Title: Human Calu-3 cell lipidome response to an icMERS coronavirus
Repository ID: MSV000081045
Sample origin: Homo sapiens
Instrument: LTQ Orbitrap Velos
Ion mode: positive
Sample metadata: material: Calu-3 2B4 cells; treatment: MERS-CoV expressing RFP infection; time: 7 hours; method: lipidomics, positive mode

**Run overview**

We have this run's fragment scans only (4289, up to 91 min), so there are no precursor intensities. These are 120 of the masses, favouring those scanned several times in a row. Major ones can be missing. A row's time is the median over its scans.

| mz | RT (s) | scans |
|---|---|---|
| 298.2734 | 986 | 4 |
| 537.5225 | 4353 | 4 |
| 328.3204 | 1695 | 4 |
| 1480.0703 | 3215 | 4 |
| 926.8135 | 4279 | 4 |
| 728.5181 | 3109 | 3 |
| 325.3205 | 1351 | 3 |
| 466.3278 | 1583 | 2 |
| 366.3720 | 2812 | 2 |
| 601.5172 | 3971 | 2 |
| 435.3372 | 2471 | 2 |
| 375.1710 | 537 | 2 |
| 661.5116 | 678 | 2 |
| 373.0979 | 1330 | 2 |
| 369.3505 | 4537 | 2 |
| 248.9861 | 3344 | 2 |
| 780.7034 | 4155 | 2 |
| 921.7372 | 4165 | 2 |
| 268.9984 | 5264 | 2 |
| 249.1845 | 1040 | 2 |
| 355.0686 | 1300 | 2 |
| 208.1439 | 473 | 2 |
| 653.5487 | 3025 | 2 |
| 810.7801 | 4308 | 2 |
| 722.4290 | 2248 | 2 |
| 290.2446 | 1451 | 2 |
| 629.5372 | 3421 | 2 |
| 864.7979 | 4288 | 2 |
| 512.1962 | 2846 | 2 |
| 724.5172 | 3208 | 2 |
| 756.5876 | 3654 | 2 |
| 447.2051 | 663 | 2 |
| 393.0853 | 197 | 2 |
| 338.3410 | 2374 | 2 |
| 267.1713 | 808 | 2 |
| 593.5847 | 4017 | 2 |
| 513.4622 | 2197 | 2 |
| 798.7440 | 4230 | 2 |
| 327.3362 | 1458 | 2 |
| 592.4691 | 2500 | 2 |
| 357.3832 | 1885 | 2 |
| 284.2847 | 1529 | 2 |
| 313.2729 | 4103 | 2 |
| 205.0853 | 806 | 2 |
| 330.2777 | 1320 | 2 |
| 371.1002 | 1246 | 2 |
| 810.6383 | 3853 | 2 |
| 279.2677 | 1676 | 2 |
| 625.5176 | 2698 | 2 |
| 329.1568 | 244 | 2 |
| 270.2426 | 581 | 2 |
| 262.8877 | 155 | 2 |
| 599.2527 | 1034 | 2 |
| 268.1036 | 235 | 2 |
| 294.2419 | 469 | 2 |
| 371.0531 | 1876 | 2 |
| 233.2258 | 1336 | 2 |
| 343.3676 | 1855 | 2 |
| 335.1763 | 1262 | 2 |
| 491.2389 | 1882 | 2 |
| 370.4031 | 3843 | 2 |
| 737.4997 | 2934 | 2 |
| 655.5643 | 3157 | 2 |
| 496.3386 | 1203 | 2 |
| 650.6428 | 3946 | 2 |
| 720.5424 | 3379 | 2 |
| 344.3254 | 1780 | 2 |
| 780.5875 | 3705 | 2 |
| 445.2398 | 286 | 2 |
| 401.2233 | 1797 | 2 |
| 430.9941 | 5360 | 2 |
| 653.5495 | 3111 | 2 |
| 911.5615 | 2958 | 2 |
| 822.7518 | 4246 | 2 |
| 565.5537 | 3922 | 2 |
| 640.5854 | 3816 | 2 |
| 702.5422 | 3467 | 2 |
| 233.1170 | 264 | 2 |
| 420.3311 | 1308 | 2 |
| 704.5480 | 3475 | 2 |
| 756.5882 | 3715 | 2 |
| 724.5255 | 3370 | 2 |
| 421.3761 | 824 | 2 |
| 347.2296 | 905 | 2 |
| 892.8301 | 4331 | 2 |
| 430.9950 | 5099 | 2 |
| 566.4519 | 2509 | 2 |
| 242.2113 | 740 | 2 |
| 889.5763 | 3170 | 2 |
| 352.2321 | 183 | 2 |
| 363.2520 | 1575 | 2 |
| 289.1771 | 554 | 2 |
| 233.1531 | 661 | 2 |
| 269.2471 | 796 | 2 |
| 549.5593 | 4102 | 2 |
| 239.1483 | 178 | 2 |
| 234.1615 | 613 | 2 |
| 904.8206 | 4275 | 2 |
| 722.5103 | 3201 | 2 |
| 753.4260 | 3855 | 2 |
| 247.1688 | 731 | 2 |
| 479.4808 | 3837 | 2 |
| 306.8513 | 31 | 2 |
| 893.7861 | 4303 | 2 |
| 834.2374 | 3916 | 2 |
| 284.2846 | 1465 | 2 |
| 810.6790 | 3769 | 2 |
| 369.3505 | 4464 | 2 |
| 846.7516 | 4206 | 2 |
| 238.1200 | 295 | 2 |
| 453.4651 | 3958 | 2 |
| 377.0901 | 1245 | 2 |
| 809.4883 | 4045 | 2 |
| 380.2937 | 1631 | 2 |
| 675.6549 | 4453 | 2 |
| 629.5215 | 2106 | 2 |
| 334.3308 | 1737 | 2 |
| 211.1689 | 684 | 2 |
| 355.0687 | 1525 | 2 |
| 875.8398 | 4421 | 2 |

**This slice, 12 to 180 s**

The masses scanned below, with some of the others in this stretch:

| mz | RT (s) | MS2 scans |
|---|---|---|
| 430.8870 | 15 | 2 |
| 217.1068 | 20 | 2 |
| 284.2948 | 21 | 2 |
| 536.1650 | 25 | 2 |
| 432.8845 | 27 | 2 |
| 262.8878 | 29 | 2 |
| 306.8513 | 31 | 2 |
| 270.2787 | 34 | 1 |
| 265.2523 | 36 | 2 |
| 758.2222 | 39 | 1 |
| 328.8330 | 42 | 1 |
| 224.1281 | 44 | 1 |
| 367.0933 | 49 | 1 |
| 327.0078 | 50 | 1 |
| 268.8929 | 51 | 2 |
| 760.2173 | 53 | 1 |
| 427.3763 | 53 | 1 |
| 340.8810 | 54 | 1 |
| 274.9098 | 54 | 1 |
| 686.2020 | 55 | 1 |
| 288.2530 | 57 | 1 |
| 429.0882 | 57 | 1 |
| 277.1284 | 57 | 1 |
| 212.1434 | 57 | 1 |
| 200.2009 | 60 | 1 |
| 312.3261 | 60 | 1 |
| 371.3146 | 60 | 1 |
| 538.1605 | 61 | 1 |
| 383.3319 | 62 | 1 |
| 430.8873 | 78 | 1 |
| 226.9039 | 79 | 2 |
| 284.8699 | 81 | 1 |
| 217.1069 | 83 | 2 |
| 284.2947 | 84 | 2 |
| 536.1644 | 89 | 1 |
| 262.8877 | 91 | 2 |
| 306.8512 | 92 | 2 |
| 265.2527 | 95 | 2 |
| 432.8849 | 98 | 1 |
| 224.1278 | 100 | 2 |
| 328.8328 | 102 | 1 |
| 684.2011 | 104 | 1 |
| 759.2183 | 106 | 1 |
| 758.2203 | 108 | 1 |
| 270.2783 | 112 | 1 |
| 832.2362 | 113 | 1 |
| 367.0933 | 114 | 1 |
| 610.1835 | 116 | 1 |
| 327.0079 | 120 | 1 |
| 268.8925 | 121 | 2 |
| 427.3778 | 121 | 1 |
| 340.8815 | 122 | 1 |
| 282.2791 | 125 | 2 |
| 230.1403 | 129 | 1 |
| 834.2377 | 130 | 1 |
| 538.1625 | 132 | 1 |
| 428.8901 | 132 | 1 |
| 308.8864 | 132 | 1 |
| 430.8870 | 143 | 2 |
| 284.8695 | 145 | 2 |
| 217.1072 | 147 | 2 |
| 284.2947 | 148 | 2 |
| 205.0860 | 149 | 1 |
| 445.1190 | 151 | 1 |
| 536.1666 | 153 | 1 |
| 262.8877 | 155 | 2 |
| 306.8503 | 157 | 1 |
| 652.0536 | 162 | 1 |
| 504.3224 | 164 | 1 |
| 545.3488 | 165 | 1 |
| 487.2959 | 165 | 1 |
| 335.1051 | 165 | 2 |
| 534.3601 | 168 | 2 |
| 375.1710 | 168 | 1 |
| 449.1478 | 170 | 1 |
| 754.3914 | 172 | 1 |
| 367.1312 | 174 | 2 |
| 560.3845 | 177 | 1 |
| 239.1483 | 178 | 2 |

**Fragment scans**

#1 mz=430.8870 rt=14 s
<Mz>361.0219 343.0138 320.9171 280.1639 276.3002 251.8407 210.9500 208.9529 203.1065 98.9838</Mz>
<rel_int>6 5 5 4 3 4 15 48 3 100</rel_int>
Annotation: Likely inorganic or metal-containing ion. (p = 0.80)

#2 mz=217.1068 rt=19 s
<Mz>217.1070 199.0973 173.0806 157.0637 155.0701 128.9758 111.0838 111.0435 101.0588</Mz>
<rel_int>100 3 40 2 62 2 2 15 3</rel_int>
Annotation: Tentative composition C10H17O5+. The call may need more than this one scan. (p = 0.62).
Possible structures (probability):
- bis(2-hydroxyethyl) hexanedioate, O=C(CCCCC(=O)OCCO)OCCO as [M+H-H2O]+ 7%
- Lactone G (AA-DEG), O=C1CCCCC(=O)OCCOCCO1 as [M+H]+ 7%
- 6-[2-(2-hydroxyethoxy)ethoxy]-6-oxohexanoic acid, O=C(O)CCCCC(=O)OCCOCCO as [M+H-H2O]+ 5%
- other 81%
Assigned peaks:
- m/z 101.0588 C5H9O2+
- m/z 111.0435 C6H7O2+
- m/z 155.0701 C8H11O3+
- m/z 173.0806 C8H13O4+
- m/z 217.1070 precursor

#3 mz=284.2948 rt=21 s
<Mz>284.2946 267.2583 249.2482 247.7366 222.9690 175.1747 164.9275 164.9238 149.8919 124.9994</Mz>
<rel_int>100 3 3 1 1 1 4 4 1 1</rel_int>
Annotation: Tentative composition C18H38NO+.

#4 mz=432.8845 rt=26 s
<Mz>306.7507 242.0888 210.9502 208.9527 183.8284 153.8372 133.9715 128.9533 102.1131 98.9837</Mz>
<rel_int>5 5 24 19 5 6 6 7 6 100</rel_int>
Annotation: Likely inorganic or metal-containing ion. (p = 0.80)

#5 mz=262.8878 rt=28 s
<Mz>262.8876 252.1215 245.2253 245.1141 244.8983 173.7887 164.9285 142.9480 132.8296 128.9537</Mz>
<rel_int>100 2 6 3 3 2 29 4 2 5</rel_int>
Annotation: Likely inorganic or metal-containing ion. (p = 0.80)

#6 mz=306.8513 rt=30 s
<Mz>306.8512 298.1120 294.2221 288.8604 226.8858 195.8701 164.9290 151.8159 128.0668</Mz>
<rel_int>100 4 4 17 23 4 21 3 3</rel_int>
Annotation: Likely inorganic or metal-containing ion. This scan alone may not settle the call. (p = 0.78)

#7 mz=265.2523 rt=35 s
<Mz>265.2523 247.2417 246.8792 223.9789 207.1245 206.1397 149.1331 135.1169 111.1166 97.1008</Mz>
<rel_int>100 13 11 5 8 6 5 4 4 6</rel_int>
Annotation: Likely the lipid FA 18:1 (C18H34O2, [M+H-H2O]+).

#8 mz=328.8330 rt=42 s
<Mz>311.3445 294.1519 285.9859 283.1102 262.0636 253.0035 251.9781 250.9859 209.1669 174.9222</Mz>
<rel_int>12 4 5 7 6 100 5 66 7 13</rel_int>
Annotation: Tentative composition C8H3BrKO3S2+. Some main peaks are unassigned, so the spectrum may be mixed.

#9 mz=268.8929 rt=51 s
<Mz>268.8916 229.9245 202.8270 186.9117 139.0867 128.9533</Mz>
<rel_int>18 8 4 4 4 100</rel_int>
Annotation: Likely inorganic or metal-containing ion. (p = 0.65)

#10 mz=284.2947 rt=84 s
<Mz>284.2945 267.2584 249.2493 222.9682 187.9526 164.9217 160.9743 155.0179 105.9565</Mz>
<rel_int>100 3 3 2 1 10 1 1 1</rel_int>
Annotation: Tentative composition C18H38NO+.

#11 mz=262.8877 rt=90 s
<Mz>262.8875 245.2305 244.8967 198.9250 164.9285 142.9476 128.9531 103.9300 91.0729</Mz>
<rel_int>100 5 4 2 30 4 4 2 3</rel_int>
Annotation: Likely inorganic or metal-containing ion. (p = 0.80)

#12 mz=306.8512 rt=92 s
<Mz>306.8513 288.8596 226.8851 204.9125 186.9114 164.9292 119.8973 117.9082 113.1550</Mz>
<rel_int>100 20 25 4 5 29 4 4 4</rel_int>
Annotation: Likely inorganic or metal-containing ion. This scan alone may not settle the call. (p = 0.78)

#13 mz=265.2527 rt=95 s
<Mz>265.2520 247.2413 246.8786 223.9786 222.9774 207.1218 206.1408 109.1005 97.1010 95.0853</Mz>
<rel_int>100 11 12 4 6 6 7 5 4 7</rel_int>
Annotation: Composition C18H33O+; not identified further.

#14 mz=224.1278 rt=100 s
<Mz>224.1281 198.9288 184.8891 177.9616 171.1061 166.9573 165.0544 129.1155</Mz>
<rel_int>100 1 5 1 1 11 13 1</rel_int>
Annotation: Tentative composition C12H18NO3+. This scan alone may not settle the call.

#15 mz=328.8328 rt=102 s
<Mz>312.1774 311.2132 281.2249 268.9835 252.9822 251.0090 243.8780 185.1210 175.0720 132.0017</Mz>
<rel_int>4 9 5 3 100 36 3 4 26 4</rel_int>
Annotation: Tentative composition C8H3BrKO3S2+. Some main peaks are unassigned, so the spectrum may be mixed.

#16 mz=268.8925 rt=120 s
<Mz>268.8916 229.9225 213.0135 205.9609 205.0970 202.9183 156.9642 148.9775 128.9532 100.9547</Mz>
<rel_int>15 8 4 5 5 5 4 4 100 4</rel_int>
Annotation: Likely inorganic or metal-containing ion. This scan alone may not settle the call. (p = 0.78)

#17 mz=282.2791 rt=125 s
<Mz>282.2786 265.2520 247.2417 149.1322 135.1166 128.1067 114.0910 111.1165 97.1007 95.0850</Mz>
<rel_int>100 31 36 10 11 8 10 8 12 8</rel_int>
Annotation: A weak lead: FA 18:1 amide, C18H35NO, [M+H]+. (p = 0.61).
Assigned peaks:
- m/z 95.0850 C7H11+
- m/z 97.1007 C7H13+
- m/z 111.1165 C8H15+
- m/z 114.0910 C6H12NO+
- m/z 128.1067 C7H14NO+
- m/z 135.1166 C10H15+
- m/z 149.1322 C11H17+
- m/z 247.2417 C18H31+
- m/z 265.2520 C18H33O+
- m/z 282.2786 precursor

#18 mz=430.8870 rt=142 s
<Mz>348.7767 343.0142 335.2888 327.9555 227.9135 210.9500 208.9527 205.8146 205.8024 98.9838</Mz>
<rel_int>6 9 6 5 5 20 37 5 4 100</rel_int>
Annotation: Likely inorganic or metal-containing ion. (p = 0.80)

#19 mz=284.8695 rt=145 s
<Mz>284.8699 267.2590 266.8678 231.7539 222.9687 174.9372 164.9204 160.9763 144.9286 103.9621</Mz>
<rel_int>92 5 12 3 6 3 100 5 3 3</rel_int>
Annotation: Likely inorganic or metal-containing ion. (p = 0.80)

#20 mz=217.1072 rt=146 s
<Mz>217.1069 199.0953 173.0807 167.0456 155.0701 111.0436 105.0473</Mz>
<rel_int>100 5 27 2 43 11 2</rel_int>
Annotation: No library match. Tentative formulas, best first: C10H17O5+, score 0.86. If right, neutral C10H16O5, [M+H]+. Assuming C10H17O5+: peaks explained: 199.0953 C10H15O4+, 173.0807 C8H13O4+, 155.0701 C8H11O3+, 111.0436 C6H7O2+.

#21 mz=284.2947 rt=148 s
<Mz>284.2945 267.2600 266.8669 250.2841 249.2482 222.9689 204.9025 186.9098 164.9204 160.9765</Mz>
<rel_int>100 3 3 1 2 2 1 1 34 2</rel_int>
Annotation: Tentative composition C18H38NO+.

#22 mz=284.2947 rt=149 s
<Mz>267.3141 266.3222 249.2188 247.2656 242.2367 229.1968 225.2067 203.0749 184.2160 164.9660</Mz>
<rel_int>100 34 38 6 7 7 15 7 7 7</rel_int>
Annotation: Tentative composition C18H38NO+.

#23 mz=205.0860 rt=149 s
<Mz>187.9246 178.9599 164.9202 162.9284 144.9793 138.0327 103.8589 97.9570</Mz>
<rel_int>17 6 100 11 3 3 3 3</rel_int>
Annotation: Likely inorganic or metal-containing ion. (p = 0.80)

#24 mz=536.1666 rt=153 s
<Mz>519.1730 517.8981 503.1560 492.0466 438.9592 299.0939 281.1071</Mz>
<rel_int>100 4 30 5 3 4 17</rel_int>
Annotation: Likely siloxane background ion. This scan alone may not settle the call. (p = 0.81)

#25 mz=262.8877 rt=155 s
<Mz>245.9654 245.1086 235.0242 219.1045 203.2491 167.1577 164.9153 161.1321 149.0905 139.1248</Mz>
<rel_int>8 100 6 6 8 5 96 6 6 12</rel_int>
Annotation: Likely inorganic or metal-containing ion. This scan alone may not settle the call. (p = 0.74)

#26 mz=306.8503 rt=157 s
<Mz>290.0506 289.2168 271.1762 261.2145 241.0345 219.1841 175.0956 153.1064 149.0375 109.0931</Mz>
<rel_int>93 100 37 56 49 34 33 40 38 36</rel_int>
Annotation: Likely inorganic or metal-containing ion. This scan alone may not settle the call. (p = 0.76)

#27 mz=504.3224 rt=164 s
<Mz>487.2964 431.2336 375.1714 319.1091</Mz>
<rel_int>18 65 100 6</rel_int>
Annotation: Tentative composition C29H47NO4P+. (p = 0.59).
Possible structures for C29H43O4P [M+NH4]+ (probability):
- CC(C)(C)c1cc2c(c(C(C)(C)C)c1)OP(=O)(O)Oc1c(cc(C(C)(C)C)cc1C(C)(C)C)C2 47%
- other 53%
Assigned peaks:
- m/z 319.1091 C17H20O4P+
- m/z 375.1714 C21H28O4P+
- m/z 431.2336 C25H36O4P+
- m/z 487.2964 C29H44O4P+

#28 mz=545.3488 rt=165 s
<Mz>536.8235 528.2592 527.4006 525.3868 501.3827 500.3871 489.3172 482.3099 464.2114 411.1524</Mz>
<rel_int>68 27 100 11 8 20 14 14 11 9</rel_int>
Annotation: Tentative composition C31H50N2O4P+. This ion alone may not settle the call. Some main peaks are unassigned, so the spectrum may be mixed.

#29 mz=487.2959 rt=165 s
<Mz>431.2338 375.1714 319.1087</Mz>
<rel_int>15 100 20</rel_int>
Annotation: [M+H]+ of C29H43O4P; best candidate, uncertain: CC(C)(C)c1cc2c(c(C(C)(C)C)c1)OP(=O)(O)Oc1c(cc(C(C)(C)C)cc1C(C)(C)C)C2. (p = 0.54).
Possible structures for C29H43O4P [M+H]+ (probability):
- CC(C)(C)c1cc2c(c(C(C)(C)C)c1)OP(=O)(O)Oc1c(cc(C(C)(C)C)cc1C(C)(C)C)C2 54%
- CC(C)(C)c1ccc2c(C(C)(C)C)c1Cc1c(C(C)(C)C)ccc(c1C(C)(C)C)OP(=O)(O)O2 4%
- COP1(=O)Oc2c(cc(C(C)(C)C)cc2C(C)(C)C)-c2cc(C(C)(C)C)cc(C(C)(C)C)c2O1 4%
- CC(C)(C)c1cc2c(c(C(C)(C)C)c1)Cc1c(cc(C(C)(C)C)cc1C(C)(C)C)OP(=O)(O)O2 4%
- other 34%
Assigned peaks:
- m/z 319.1087 C17H20O4P+
- m/z 375.1714 C21H28O4P+
- m/z 431.2338 C25H36O4P+

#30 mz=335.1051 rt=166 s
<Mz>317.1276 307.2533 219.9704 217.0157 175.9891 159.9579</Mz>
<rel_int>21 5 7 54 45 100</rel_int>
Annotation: [M+H]+ of C16H18N2O4S; probably Penicillin G, CC1(C)SC2C(NC(=O)Cc3ccccc3)C(=O)N2C1C(=O)O or a near isomer. (p = 0.86). Likely class: Peptidomimetics. This scan alone may not settle the call.
Assigned peaks:
- m/z 159.9579 C3N2O4S+•
- m/z 175.9891 C4H4N2O4S+•

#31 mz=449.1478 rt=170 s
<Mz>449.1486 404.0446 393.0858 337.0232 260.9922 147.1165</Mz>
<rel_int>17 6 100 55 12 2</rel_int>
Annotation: Tentative composition C19H31O8P2+. This scan alone may not settle the call. (p = 0.71).
Possible structures for C19H30O8P2 [M+H]+ (probability):
- CC(C)(C)c1ccc(OP2(=O)OCC3(COP(=O)(O)OC3)CO2)c(C(C)(C)C)c1 32%
- other 68%
Assigned peaks:
- m/z 260.9922 C5H11O8P2+
- m/z 337.0232 C11H15O8P2+
- m/z 393.0858 C15H23O8P2+
- m/z 449.1486 precursor

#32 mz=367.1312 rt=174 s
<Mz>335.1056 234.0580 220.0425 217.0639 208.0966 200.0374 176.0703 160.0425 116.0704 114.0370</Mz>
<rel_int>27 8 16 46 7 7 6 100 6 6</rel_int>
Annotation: Likely COC(=O)C(NC(=O)Cc1ccccc1)C1NC(C(=O)O)C(C)(C)S1 (C17H22N2O5S, [M+H]+). (p = 0.72). Likely class: Carboxylic acids and derivatives.
Possible structures for C17H22N2O5S [M+H]+ (probability):
- COC(=O)C(NC(=O)Cc1ccccc1)C1NC(C(=O)O)C(C)(C)S1 72%
- other 28%
Assigned peaks:
- m/z 114.0370 C5H8NS+
- m/z 116.0704 C5H10NO2+
- m/z 160.0425 C6H10NO2S+ (piece *C1NC(C(=O)O)C(C)(C)S1)
- m/z 176.0703 C10H10NO2+
- m/z 200.0374 C8H10NO3S+
- m/z 208.0966 C11H14NO3+ (piece *C(NC(=O)Cc1ccccc1)C(=O)OC)
- m/z 220.0425 C11H10NO2S+
- m/z 234.0580 C12H12NO2S+
- m/z 335.1056 C16H19N2O4S+

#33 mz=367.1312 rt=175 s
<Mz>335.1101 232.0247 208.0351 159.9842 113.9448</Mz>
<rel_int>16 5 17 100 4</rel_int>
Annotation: [M+H]+ of C17H22N2O5S; best candidate, uncertain: COC(=O)C(NC(=O)Cc1ccccc1)C1NC(C(=O)O)C(C)(C)S1. This scan alone may not settle the call. (p = 0.67).
Possible structures for C17H22N2O5S [M+H]+ (probability):
- COC(=O)C(NC(=O)Cc1ccccc1)C1NC(C(=O)O)C(C)(C)S1 67%
- other 33%
Assigned peaks:
- m/z 232.0247 C11H6NO5+

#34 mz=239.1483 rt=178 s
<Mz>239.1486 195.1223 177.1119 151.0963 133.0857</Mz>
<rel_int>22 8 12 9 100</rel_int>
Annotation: [M+H]+ of C10H22O6; best candidate, uncertain: pentaethylene glycol, OCCOCCOCCOCCOCCO. (p = 0.68). Likely class: Organooxygen compounds.
Possible structures for C10H22O6 [M+H]+ (probability):
- pentaethylene glycol, OCCOCCOCCOCCOCCO 68%
- other 32%
Assigned peaks:
- m/z 133.0857 C6H13O3+
- m/z 151.0963 C6H15O4+
- m/z 177.1119 C8H17O4+
- m/z 195.1223 C8H19O5+
- m/z 239.1486 precursor

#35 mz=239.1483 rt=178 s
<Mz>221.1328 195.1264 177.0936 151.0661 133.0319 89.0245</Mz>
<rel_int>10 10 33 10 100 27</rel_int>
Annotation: Composition C10H23O6+; not identified further. This scan alone may not settle the call. Some main peaks are unassigned, so the spectrum may be mixed.

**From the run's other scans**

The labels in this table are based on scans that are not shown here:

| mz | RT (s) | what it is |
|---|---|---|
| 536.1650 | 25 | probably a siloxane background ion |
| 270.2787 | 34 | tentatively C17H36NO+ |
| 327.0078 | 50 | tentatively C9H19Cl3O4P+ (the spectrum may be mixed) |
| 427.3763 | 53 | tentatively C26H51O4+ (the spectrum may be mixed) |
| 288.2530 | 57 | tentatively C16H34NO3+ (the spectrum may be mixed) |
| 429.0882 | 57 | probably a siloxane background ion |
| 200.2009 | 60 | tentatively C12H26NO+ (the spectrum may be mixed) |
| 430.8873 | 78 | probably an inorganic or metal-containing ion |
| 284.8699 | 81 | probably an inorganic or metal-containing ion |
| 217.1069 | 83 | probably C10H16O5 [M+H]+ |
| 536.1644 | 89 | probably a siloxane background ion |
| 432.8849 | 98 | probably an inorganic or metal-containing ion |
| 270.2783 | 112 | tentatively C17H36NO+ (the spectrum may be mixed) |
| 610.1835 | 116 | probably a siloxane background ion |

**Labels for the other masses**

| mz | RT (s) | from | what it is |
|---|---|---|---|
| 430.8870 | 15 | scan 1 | probably an inorganic or metal-containing ion |
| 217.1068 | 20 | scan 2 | tentatively C10H17O5+ |
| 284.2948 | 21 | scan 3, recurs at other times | tentatively C18H38NO+ (perhaps background, or a peak's tail) |
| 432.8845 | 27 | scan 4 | probably an inorganic or metal-containing ion |
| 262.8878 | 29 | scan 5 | probably an inorganic or metal-containing ion |
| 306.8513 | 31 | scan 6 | probably an inorganic or metal-containing ion |
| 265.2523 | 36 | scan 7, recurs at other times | likely FA 18:1, C18H34O2 [M+H-H2O]+ (perhaps background, or a peak's tail) |
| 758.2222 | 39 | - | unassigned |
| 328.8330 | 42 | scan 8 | tentatively C8H3BrKO3S2+ (the spectrum may be mixed) |
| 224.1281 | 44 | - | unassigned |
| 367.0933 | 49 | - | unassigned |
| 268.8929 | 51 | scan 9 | probably an inorganic or metal-containing ion |
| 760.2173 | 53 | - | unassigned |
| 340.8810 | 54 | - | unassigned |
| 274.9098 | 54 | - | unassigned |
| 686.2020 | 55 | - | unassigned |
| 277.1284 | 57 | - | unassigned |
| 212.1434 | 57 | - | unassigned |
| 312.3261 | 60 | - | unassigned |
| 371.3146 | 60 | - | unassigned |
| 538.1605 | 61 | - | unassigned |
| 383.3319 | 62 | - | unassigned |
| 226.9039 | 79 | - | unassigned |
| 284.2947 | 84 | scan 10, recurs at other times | tentatively C18H38NO+ (perhaps background, or a peak's tail) |
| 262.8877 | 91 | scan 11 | probably an inorganic or metal-containing ion |
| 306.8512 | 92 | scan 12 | probably an inorganic or metal-containing ion |
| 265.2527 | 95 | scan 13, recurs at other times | probably C18H33O+ (perhaps background, or a peak's tail) |
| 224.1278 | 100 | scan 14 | tentatively C12H18NO3+ |
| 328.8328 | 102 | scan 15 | tentatively C8H3BrKO3S2+ (the spectrum may be mixed) |
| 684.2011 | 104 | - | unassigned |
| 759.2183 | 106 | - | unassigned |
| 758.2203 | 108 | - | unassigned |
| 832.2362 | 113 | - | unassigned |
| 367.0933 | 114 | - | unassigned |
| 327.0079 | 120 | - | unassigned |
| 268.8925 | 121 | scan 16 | probably an inorganic or metal-containing ion |
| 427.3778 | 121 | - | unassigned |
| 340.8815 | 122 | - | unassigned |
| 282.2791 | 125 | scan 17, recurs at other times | tentatively FA 18:1 amide, C18H35NO [M+H]+, usually a lab contaminant (perhaps background, or a peak's tail) |
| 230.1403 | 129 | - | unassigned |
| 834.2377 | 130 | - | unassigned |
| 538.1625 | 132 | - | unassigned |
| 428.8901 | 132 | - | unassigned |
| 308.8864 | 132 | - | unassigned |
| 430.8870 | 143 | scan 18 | probably an inorganic or metal-containing ion |
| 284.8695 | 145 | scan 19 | probably an inorganic or metal-containing ion |
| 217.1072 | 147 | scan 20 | unassigned |
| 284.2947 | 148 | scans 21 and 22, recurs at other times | tentatively C18H38NO+ (perhaps background, or a peak's tail) |
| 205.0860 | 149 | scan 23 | probably an inorganic or metal-containing ion |
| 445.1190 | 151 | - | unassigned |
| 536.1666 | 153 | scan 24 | probably a siloxane background ion |
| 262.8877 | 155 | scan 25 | probably an inorganic or metal-containing ion |
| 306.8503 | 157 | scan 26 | probably an inorganic or metal-containing ion |
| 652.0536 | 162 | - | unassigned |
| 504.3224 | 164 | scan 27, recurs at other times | tentatively C29H47NO4P+ (perhaps background, or a peak's tail) |
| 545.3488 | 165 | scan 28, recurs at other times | tentatively C31H50N2O4P+ (the spectrum may be mixed) (perhaps background, or a peak's tail) |
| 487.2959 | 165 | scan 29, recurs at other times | tentatively CC(C)(C)c1cc2c(c(C(C)(C)C)c1)OP(=O)(O)Oc1c(cc(C(C)(C)C)cc1C(C)(C)C)C2, C29H43O4P [M+H]+, usually a lab contaminant (perhaps background, or a peak's tail) |
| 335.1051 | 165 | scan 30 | likely Penicillin G or an isomer, C16H18N2O4S [M+H]+ |
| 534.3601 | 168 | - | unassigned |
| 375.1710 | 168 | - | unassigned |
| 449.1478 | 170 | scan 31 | tentatively C19H31O8P2+ |
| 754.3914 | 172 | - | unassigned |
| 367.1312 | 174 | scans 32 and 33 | likely COC(=O)C(NC(=O)Cc1ccccc1)C1NC(C(=O)O)C(C)(C)S1, C17H22N2O5S [M+H]+ |
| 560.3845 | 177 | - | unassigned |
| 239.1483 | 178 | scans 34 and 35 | tentatively pentaethylene glycol, C10H22O6 [M+H]+, usually a lab contaminant |